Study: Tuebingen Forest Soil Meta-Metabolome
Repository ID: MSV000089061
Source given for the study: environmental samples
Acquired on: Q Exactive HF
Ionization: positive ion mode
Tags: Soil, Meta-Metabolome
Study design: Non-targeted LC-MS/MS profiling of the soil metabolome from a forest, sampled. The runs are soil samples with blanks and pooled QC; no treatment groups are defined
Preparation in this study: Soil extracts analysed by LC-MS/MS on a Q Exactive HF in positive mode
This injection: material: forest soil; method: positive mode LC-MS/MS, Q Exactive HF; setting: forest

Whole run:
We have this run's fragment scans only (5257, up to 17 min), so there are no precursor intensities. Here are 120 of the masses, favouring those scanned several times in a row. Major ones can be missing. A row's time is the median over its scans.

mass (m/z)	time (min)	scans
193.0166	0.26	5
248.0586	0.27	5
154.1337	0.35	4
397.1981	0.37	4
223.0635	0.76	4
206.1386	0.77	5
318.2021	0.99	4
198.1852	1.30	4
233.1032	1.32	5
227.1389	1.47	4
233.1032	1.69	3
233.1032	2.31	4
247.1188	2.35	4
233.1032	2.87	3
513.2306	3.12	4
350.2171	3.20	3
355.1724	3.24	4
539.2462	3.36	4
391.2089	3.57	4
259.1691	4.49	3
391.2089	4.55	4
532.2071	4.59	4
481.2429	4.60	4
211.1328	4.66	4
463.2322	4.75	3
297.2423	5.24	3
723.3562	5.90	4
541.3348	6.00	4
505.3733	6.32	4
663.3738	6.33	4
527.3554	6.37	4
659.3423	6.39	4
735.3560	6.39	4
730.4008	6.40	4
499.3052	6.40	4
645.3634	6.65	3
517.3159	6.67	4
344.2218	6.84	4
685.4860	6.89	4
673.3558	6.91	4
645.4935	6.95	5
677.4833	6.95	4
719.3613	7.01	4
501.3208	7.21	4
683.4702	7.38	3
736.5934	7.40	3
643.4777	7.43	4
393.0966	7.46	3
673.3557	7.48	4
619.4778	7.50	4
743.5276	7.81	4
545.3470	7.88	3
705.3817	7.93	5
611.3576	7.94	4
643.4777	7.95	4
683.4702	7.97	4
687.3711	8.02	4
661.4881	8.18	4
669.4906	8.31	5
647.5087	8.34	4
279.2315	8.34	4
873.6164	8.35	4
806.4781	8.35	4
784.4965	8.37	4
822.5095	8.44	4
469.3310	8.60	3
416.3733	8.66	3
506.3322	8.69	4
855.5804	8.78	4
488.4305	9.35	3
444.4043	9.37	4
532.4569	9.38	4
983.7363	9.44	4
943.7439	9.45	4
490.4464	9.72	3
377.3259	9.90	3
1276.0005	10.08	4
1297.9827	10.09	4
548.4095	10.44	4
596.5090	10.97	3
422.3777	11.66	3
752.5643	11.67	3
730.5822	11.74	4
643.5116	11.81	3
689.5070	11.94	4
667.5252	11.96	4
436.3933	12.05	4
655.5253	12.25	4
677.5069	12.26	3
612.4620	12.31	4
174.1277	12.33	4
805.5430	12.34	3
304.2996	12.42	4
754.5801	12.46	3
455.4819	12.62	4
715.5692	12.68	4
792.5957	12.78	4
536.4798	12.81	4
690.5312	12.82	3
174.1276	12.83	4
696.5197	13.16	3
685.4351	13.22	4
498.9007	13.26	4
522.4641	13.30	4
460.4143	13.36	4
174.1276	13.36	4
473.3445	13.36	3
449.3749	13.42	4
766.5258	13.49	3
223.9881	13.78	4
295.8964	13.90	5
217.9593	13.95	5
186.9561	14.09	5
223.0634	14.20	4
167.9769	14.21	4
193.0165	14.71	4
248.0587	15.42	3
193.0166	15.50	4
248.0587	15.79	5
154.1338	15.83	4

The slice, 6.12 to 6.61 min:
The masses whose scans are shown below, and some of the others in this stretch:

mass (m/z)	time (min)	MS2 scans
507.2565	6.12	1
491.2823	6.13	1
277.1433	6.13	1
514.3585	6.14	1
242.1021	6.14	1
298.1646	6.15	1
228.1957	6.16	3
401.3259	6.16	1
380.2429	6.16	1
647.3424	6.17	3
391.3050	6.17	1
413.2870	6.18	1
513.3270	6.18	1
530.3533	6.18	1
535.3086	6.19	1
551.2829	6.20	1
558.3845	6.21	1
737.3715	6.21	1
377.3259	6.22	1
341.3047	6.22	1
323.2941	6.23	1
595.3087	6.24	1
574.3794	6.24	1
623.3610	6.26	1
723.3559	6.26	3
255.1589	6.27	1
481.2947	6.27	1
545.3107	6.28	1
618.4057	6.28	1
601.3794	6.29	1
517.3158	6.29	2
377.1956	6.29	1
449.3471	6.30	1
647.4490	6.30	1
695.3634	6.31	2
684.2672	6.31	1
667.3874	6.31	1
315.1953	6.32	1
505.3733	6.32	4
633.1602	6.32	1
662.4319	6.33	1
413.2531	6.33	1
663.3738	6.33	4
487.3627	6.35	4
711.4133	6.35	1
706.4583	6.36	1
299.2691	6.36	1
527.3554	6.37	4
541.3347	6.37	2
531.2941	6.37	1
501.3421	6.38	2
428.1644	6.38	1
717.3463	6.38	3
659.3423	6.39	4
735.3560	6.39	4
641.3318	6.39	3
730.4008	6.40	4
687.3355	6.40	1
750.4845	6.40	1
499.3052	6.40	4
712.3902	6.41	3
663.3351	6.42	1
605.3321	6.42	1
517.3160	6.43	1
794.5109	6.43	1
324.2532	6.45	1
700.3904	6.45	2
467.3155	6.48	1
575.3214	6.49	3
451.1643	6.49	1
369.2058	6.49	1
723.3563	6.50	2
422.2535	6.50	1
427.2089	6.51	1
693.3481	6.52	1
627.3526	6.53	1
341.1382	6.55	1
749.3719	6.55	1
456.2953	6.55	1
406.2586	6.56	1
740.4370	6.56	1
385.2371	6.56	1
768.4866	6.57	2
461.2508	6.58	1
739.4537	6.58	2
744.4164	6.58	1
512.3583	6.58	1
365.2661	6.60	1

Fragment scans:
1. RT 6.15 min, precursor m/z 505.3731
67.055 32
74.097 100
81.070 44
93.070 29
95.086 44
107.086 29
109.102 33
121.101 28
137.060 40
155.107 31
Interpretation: By mass alone: 155.107 C9H15O2+, 109.102 C8H13+, 107.086 C8H11+, 95.086 C7H11+, 93.070 C7H9+, 81.070 C6H9+.

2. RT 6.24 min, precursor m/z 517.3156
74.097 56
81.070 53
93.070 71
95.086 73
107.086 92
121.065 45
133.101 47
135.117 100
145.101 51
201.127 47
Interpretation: Ion formula probably C30H45O7+. (p = 0.82).
Annotated peaks: m/z 201.127 C14H17O+; m/z 121.065 C8H9O+; m/z 107.086 C8H11+; m/z 95.086 C7H11+; m/z 93.070 C7H9+; m/z 81.070 C6H9+

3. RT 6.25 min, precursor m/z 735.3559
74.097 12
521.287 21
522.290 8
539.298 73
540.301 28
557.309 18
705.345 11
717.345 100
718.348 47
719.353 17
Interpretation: Ion C36H56NaO14+, likely [M+Na]+ of C36H56O14; structure open. (p = 0.93).
Annotated peaks: m/z 717.345 C36H54NaO13+ (H2O lost); m/z 705.345 C35H54NaO13+ (CH2O lost); m/z 557.309 C30H46NaO8+; m/z 539.298 C30H44NaO7+; m/z 521.287 C30H42NaO6+

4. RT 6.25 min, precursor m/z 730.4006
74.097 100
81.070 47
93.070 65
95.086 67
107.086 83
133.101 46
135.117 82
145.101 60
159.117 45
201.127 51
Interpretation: Comes out with scan 3, and together they fit one molecule, C36H56O14, as [M+Na]+ there and [M+NH4]+ here. So this ion is probably C36H60NO14+.
Annotated peaks: m/z 201.127 C14H17O+; m/z 107.086 C8H11+; m/z 95.086 C7H11+; m/z 93.070 C7H9+; m/z 81.070 C6H9+

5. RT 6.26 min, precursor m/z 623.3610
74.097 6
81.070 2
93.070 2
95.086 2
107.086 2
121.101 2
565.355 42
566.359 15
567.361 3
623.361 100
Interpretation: Ion C28H56NaO13+, likely [M+Na]+ of C28H56O13; structure open. (p = 0.93). Likely class: Carboxylic acids and derivatives. Another ion of the same compound would help confirm this.
Annotated peaks: m/z 623.361 precursor; m/z 565.355 C26H54NaO11+ (C2H2O2 lost); m/z 107.086 C8H11+; m/z 95.086 C7H11+; m/z 93.070 C7H9+; m/z 81.070 C6H9+

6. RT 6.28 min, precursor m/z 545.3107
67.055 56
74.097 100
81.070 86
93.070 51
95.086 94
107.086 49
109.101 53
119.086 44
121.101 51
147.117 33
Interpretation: By mass alone: 119.086 C9H11+, 109.101 C8H13+, 107.086 C8H11+, 95.086 C7H11+, 93.070 C7H9+, 81.070 C6H9+.

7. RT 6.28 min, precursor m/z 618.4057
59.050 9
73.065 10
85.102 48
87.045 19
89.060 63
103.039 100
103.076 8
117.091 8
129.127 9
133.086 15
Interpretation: Elutes with scan 5, and together they fit one molecule, C28H56O13, as [M+Na]+ there and [M+NH4]+ here. So this ion is probably C28H60NO13+.
Annotated peaks: m/z 129.127 C8H17O+; m/z 117.091 C6H13O2+; m/z 103.076 C5H11O2+; m/z 103.039 C4H7O3+; m/z 89.060 C4H9O2+; m/z 87.045 C4H7O2+; m/z 85.102 C6H13+; m/z 73.065 C4H9O+; m/z 59.050 C3H7O+
Candidates for C28H56O13 [M+NH4]+, with the chance of each: CCOCCOCCOCCOCCOCCOCCOCCOCCOCCOCCOCC(=O)OC(C)(C)C: 0.05; CCCCOCCOCCOCCOCCOCCOCCOCCOCCOCCOCCOCCOC(C)=O: 0.04; CCCCCCOCCOCCOCCOCCOCCOCCOCCOCCOCCOCCOCC(=O)O: 0.03; other: 0.88

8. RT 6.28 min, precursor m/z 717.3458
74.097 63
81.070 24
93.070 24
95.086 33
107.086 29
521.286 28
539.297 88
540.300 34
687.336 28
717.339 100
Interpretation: Precursor loses CH2O to 687.336. By mass alone: 107.086 C8H11+, 95.086 C7H11+, 93.070 C7H9+, 81.070 C6H9+.

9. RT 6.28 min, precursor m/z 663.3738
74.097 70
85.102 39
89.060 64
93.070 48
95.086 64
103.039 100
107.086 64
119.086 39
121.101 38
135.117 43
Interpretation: By mass alone: 119.086 C9H11+, 107.086 C8H11+, 103.039 C4H7O3+, 95.086 C7H11+, 93.070 C7H9+, 89.060 C4H9O2+, 85.102 C6H13+. Commonly read as 89.060 (polyethylene glycol unit), though other structures fit.

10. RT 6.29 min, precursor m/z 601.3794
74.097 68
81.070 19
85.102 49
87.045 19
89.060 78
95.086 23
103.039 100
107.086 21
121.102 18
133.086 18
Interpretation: Elutes with scan 5, and the two masses fit one molecule, C28H56O13, as [M+Na]+ there and [M+H]+ here. So this ion is probably C28H57O13+.
Annotated peaks: m/z 107.086 C8H11+; m/z 103.039 C4H7O3+; m/z 95.086 C7H11+; m/z 89.060 C4H9O2+; m/z 87.045 C4H7O2+; m/z 85.102 C6H13+; m/z 81.070 C6H9+

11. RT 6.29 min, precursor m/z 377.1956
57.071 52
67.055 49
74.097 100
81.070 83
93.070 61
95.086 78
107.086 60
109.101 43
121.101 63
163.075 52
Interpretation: Ion formula probably C21H29O6+. (p = 0.65).
Annotated peaks: m/z 163.075 C10H11O2+; m/z 109.101 C8H13+; m/z 107.086 C8H11+; m/z 95.086 C7H11+; m/z 93.070 C7H9+; m/z 81.070 C6H9+; m/z 67.055 C5H7+; m/z 57.071 C4H9+

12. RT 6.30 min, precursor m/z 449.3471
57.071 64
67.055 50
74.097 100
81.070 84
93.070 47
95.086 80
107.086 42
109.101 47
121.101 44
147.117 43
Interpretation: By mass alone: 109.101 C8H13+, 107.086 C8H11+, 95.086 C7H11+, 93.070 C7H9+, 81.070 C6H9+.

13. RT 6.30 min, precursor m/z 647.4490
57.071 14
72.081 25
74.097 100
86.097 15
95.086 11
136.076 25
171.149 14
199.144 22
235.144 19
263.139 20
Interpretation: By mass alone: 171.149 C9H19N2O+, 136.076 C8H10NO+, 95.086 C7H11+, 86.097 C5H12N+. Commonly read as 136.076 (tyrosine immonium), though other structures fit.

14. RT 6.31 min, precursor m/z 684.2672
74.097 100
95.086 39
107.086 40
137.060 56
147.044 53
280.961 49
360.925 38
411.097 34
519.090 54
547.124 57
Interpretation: By mass alone: 107.086 C8H11+, 95.086 C7H11+.

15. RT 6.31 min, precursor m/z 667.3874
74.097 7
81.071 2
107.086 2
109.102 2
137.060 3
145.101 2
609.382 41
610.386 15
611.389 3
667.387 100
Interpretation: Ion C30H60NaO14+, likely [M+Na]+ of C30H60O14; structure open. (p = 0.85). Likely class: Carboxylic acids and derivatives. Another ion of the same compound would help confirm this.
Annotated peaks: m/z 667.387 precursor; m/z 609.382 C28H58NaO12+ (C2H2O2 lost); m/z 137.060 C8H9O2+; m/z 109.102 C8H13+; m/z 107.086 C8H11+; m/z 81.071 C6H9+

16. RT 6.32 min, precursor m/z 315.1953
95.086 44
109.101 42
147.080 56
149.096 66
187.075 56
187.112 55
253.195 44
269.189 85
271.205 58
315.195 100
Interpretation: Ion formula C20H27O3+; adduct and structure open. (p = 0.99).
Annotated peaks: m/z 315.195 precursor; m/z 271.205 C19H27O+ (CO2 lost); m/z 253.195 C19H25+ (CH2O3 lost); m/z 187.112 C13H15O+; m/z 187.075 C12H11O2+; m/z 149.096 C10H13O+; m/z 147.080 C10H11O+; m/z 109.101 C8H13+; m/z 95.086 C7H11+
Candidates for C20H26O3 [M+H]+, with the chance of each: CC(C)c1ccc2c(c1)C(=O)CC1C(C)(C(=O)O)CCCC21C: 0.06; 12-Oxograndiflorenic acid, C=C1CC23CCC4C(C)(C(=O)O)CCCC4(C)C2=CC(=O)C1C3: 0.04; other: 0.90

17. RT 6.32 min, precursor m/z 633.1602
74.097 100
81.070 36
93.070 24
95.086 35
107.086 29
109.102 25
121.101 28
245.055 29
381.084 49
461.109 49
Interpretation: By mass alone: 109.102 C8H13+, 107.086 C8H11+, 95.086 C7H11+, 93.070 C7H9+.

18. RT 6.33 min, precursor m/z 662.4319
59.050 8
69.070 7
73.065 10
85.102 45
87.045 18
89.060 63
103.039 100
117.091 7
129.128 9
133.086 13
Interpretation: Comes out with scan 15, and together they fit one molecule, C30H60O14, as [M+Na]+ there and [M+NH4]+ here. The ion is then C30H64NO14+.
Annotated peaks: m/z 129.128 C8H17O+; m/z 117.091 C6H13O2+; m/z 103.039 C4H7O3+; m/z 89.060 C4H9O2+; m/z 87.045 C4H7O2+; m/z 85.102 C6H13+; m/z 73.065 C4H9O+; m/z 69.070 C5H9+; m/z 59.050 C3H7O+
Candidates for C30H60O14 [M+NH4]+, with the chance of each: C=CCOCCOCCOCCOCCOCCOCCOCCOCCOCCOCCOCCOCCOCCOC: 0.10; other: 0.90

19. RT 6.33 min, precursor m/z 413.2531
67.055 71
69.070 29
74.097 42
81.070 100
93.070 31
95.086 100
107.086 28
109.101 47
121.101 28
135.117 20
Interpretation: Ion C22H37O7+, likely [M+H]+ of C22H36O7; structure open. (p = 0.91).
Annotated peaks: m/z 109.101 C8H13+; m/z 107.086 C8H11+; m/z 95.086 C7H11+; m/z 93.070 C7H9+; m/z 81.070 C6H9+; m/z 69.070 C5H9+; m/z 67.055 C5H7+

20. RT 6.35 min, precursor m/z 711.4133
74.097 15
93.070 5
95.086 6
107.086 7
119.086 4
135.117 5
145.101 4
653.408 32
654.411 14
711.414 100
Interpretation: Ion C32H64NaO15+, likely [M+Na]+ of C32H64O15; structure open. (p = 0.93). Likely class: Carboxylic acids and derivatives. Another ion of the same compound would help confirm this.
Annotated peaks: m/z 711.414 precursor; m/z 653.408 C30H62NaO13+ (C2H2O2 lost); m/z 119.086 C9H11+; m/z 107.086 C8H11+; m/z 95.086 C7H11+; m/z 93.070 C7H9+

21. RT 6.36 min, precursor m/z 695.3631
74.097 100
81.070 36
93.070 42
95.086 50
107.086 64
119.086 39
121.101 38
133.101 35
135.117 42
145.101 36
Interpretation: Ion formula probably C36H55O13+. (p = 0.69).
Annotated peaks: m/z 119.086 C9H11+; m/z 107.086 C8H11+; m/z 95.086 C7H11+; m/z 93.070 C7H9+; m/z 81.070 C6H9+

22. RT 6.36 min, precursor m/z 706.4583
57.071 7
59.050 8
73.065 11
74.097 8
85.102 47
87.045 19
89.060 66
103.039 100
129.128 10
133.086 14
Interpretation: Elutes with scan 20, and together they fit one molecule, C32H64O15, as [M+Na]+ there and [M+NH4]+ here. Tentatively CCCCCCOCCOCCOCCOCCOCCOCCOCCOCCOCCOCCOCCOCCOCC(=O)O or a related isomer (C32H64O15, [M+NH4]+). (p = 0.50).
Annotated peaks: m/z 129.128 C8H17O+; m/z 103.039 C4H7O3+; m/z 89.060 C4H9O2+; m/z 87.045 C4H7O2+; m/z 85.102 C6H13+; m/z 73.065 C4H9O+; m/z 59.050 C3H7O+; m/z 57.071 C4H9+
Candidates for C32H64O15 [M+NH4]+, with the chance of each: CCCCCCOCCOCCOCCOCCOCCOCCOCCOCCOCCOCCOCCOCCOCC(=O)O: 0.42; other: 0.58

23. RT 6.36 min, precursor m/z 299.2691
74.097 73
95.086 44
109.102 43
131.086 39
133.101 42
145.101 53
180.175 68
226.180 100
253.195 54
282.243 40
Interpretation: Ion formula probably C17H35N2O2+. The call may need more than this one scan. (p = 0.59).
Annotated peaks: m/z 282.243 C17H32NO2+ (NH3 lost); m/z 226.180 C13H24NO2+ (C4H11N lost); m/z 180.175 C12H22N+; m/z 109.102 C8H13+; m/z 95.086 C7H11+; m/z 74.097 C4H12N+
Candidates for C17H34N2O2 [M+H]+, with the chance of each: N-carbamoylhexadecanamide, CCCCCCCCCCCCCCCC(=O)NC(N)=O: 0.15; other: 0.85

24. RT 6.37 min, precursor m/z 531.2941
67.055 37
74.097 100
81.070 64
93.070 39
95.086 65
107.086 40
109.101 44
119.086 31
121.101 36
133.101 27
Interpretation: By mass alone: 119.086 C9H11+, 109.101 C8H13+, 107.086 C8H11+, 95.086 C7H11+, 93.070 C7H9+.

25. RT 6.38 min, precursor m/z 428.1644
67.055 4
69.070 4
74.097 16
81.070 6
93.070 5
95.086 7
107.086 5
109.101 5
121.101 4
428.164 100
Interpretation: By mass alone: 109.101 C8H13+, 107.086 C8H11+, 95.086 C7H11+, 93.070 C7H9+.

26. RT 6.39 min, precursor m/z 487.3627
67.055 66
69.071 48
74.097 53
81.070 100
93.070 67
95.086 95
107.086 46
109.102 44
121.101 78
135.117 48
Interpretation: By mass alone: 109.102 C8H13+, 107.086 C8H11+, 95.086 C7H11+, 93.070 C7H9+, 81.070 C6H9+.

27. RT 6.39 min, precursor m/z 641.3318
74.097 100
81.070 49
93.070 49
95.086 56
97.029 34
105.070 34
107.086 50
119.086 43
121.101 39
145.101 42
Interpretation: By mass alone: 119.086 C9H11+, 107.086 C8H11+, 105.070 C8H9+, 97.029 C5H5O2+, 95.086 C7H11+, 93.070 C7H9+, 81.070 C6H9+.

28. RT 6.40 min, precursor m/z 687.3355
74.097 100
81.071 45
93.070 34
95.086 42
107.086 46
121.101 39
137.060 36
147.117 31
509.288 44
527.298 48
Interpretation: By mass alone: 137.060 C8H9O2+, 107.086 C8H11+, 95.086 C7H11+, 93.070 C7H9+.

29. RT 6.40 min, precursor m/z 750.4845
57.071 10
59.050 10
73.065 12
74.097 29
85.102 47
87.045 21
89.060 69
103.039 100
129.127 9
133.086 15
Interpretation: Ion formula probably C34H72NO16+. The call may need more than this one scan. (p = 0.58).
Annotated peaks: m/z 129.127 C8H17O+; m/z 103.039 C4H7O3+; m/z 89.060 C4H9O2+; m/z 87.045 C4H7O2+; m/z 85.102 C6H13+; m/z 73.065 C4H9O+; m/z 59.050 C3H7O+; m/z 57.071 C4H9+

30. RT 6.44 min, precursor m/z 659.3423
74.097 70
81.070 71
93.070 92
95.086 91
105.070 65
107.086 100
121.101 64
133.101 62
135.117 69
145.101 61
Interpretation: By mass alone: 107.086 C8H11+, 105.070 C8H9+, 95.086 C7H11+, 93.070 C7H9+.

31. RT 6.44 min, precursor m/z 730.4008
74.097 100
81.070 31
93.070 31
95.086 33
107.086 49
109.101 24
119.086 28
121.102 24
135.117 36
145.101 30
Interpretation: Appears at about the same time as scan 3, and together they fit one molecule, C36H56O14, as [M+Na]+ there and [M+NH4]+ here. The ion is then C36H60NO14+.
Annotated peaks: m/z 119.086 C9H11+; m/z 109.101 C8H13+; m/z 107.086 C8H11+; m/z 95.086 C7H11+; m/z 93.070 C7H9+; m/z 81.070 C6H9+

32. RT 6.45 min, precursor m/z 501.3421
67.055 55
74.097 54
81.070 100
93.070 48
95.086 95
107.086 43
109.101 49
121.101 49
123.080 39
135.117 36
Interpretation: By mass alone: 123.080 C8H11O+, 109.101 C8H13+, 107.086 C8H11+, 95.086 C7H11+, 93.070 C7H9+, 81.070 C6H9+.

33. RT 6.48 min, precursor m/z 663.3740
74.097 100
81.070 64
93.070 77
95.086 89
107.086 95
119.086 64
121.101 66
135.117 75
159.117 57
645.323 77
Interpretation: By mass alone: 119.086 C9H11+, 107.086 C8H11+, 95.086 C7H11+, 93.070 C7H9+.

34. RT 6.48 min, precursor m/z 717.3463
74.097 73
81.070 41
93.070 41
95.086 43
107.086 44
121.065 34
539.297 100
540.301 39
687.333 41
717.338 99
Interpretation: By mass alone: 121.065 C8H9O+, 107.086 C8H11+, 95.086 C7H11+, 93.070 C7H9+, 81.070 C6H9+.

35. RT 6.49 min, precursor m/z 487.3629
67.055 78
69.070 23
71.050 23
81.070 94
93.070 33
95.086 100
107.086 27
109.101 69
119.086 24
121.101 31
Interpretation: By mass alone: 119.086 C9H11+, 109.101 C8H13+, 107.086 C8H11+, 95.086 C7H11+, 93.070 C7H9+, 81.070 C6H9+.

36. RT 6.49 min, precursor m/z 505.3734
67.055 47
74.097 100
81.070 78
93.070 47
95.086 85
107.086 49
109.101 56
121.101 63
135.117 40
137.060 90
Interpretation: By mass alone: 109.101 C8H13+, 107.086 C8H11+, 95.086 C7H11+, 93.070 C7H9+, 81.070 C6H9+.

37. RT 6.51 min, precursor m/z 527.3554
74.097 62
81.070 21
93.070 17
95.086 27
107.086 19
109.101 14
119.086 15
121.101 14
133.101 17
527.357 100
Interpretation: By mass alone: 119.086 C9H11+, 109.101 C8H13+, 107.086 C8H11+, 95.086 C7H11+, 93.070 C7H9+, 74.097 C4H12N+.

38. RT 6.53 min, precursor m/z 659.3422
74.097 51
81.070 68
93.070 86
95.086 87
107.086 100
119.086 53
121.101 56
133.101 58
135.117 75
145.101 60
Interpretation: By mass alone: 119.086 C9H11+, 107.086 C8H11+, 95.086 C7H11+, 93.070 C7H9+.

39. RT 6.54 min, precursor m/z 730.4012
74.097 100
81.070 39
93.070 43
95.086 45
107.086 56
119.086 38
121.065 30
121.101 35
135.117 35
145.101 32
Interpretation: This mass peaks at the same time as that of scan 3, and the two masses fit one molecule, C36H56O14, as [M+Na]+ there and [M+NH4]+ here. The ion is then C36H60NO14+.
Annotated peaks: m/z 121.065 C8H9O+; m/z 119.086 C9H11+; m/z 107.086 C8H11+; m/z 95.086 C7H11+; m/z 93.070 C7H9+; m/z 81.070 C6H9+

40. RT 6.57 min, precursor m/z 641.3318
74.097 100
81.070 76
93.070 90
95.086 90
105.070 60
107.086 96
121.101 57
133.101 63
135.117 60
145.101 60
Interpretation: By mass alone: 107.086 C8H11+, 105.070 C8H9+, 95.086 C7H11+, 93.070 C7H9+, 81.070 C6H9+.

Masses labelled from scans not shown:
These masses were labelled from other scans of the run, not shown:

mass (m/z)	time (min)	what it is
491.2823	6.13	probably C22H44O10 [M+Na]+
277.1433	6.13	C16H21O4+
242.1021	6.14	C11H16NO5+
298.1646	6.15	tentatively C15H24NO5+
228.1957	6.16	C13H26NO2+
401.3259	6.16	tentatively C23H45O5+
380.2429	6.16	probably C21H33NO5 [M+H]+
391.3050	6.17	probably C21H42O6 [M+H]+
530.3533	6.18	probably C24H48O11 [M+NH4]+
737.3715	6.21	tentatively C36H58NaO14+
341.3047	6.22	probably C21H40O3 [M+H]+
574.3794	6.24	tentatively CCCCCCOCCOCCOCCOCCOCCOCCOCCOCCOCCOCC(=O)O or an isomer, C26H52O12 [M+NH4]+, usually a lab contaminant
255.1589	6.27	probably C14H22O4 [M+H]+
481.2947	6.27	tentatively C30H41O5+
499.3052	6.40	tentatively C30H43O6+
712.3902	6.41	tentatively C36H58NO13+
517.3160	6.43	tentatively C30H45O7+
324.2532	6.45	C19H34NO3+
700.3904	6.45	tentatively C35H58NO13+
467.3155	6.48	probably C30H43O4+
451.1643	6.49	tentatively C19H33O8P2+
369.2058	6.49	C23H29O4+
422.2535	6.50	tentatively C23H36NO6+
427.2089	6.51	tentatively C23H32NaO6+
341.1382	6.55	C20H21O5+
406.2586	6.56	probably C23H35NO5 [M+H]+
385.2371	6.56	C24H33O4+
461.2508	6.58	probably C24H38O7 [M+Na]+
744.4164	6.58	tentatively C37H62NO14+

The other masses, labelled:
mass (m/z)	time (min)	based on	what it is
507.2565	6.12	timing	probably [M+K]+ of the molecule that gives 491.2823 (C22H44O10)
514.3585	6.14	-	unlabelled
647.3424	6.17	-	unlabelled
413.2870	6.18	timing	probably [M+Na]+ of the molecule that gives 391.3050 (C21H42O6)
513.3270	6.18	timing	probably [M+H]+ of the molecule that gives 530.3533 (C24H48O11)
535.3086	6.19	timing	probably [M+Na]+ of the molecule that gives 530.3533 (C24H48O11)
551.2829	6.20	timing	probably [M+K]+ of the molecule that gives 530.3533 (C24H48O11)
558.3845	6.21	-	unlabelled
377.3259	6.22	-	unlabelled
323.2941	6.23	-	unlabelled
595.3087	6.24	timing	probably [M+K]+ of the molecule that gives 574.3794 (tentatively CCCCCCOCCOCCOCCOCCOCCOCCOCCOCCOCCOCC(=O)O or an isomer), usually a lab contaminant
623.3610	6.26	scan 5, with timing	probably [M+Na]+ of the molecule that gives 618.4057 (C28H56O13)
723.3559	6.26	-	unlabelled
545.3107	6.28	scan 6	unlabelled
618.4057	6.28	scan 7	probably C28H56O13 [M+NH4]+
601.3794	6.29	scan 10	probably C28H57O13+
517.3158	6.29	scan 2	tentatively C30H45O7+
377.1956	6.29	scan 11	tentatively C21H29O6+
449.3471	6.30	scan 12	unlabelled
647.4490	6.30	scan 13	unlabelled
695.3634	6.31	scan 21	tentatively C36H55O13+
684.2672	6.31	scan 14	unlabelled
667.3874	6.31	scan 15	probably C30H60O14 [M+Na]+
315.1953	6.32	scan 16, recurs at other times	C20H27O3+ (perhaps background, or a peak's tail)
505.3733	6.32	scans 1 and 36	unlabelled
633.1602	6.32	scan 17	unlabelled
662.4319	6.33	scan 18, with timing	probably [M+NH4]+ of the molecule that gives 667.3874 (C30H60O14)
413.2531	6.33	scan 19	probably C22H36O7 [M+H]+
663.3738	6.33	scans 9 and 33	unlabelled
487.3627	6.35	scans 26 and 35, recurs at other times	unlabelled (perhaps background, or a peak's tail)
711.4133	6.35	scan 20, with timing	probably [M+Na]+ of the molecule that gives 706.4583 (C32H64O15), usually a lab contaminant
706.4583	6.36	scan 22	tentatively CCCCCCOCCOCCOCCOCCOCCOCCOCCOCCOCCOCCOCCOCCOCC(=O)O or an isomer, C32H64O15 [M+NH4]+, usually a lab contaminant
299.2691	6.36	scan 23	tentatively C17H35N2O2+
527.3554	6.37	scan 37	unlabelled
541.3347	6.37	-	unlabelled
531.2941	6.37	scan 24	unlabelled
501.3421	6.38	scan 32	unlabelled
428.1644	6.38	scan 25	unlabelled
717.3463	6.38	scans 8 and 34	unlabelled
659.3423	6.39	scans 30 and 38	unlabelled
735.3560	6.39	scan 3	probably C36H56O14 [M+Na]+
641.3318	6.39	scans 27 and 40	unlabelled
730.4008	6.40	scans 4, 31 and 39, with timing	probably [M+NH4]+ of the molecule that gives 735.3560 (C36H56O14)
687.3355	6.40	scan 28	unlabelled
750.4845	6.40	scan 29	tentatively C34H72NO16+
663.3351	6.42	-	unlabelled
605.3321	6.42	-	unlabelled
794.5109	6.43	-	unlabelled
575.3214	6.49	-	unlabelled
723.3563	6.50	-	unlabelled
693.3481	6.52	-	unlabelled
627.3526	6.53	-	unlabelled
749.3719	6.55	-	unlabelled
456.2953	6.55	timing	probably [M+NH4]+ of the molecule that gives 461.2508 (C24H38O7)
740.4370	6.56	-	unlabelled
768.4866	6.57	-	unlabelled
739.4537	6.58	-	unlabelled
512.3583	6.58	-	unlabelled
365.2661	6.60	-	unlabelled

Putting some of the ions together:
- At 6.13 min, 2 masses probably come from one molecule, C22H44O10: 491.2823 [M+Na]+ and 507.2565 [M+K]+.
- At 6.17 min, 2 masses probably come from one molecule, C21H42O6: 391.3050 [M+H]+ and 413.2870 [M+Na]+.
- At 6.18 min, 4 masses probably come from one molecule, C24H48O11: 530.3533 [M+NH4]+, 513.3270 [M+H]+, 535.3086 [M+Na]+ and 551.2829 [M+K]+.
- At 6.24 min, 2 masses probably come from one molecule, tentatively CCCCCCOCCOCCOCCOCCOCCOCCOCCOCCOCCOCC(=O)O or an isomer (C26H52O12), usually a lab contaminant: 574.3794 [M+NH4]+ and 595.3087 [M+K]+.
- At 6.28 min, 2 masses probably come from one molecule, C28H56O13: 618.4057 [M+NH4]+ and 623.3610 [M+Na]+.
- At 6.31 min, 2 masses probably come from one molecule, C30H60O14: 667.3874 [M+Na]+ and 662.4319 [M+NH4]+.
- At 6.36 min, 2 masses probably come from one molecule, tentatively CCCCCCOCCOCCOCCOCCOCCOCCOCCOCCOCCOCCOCCOCCOCC(=O)O or an isomer (C32H64O15), usually a lab contaminant: 706.4583 [M+NH4]+ and 711.4133 [M+Na]+.
- At 6.39 min, 2 masses probably come from one molecule, C36H56O14: 735.3560 [M+Na]+ and 730.4008 [M+NH4]+.
- At 6.58 min, 2 masses probably come from one molecule, C24H38O7: 461.2508 [M+Na]+ and 456.2953 [M+NH4]+.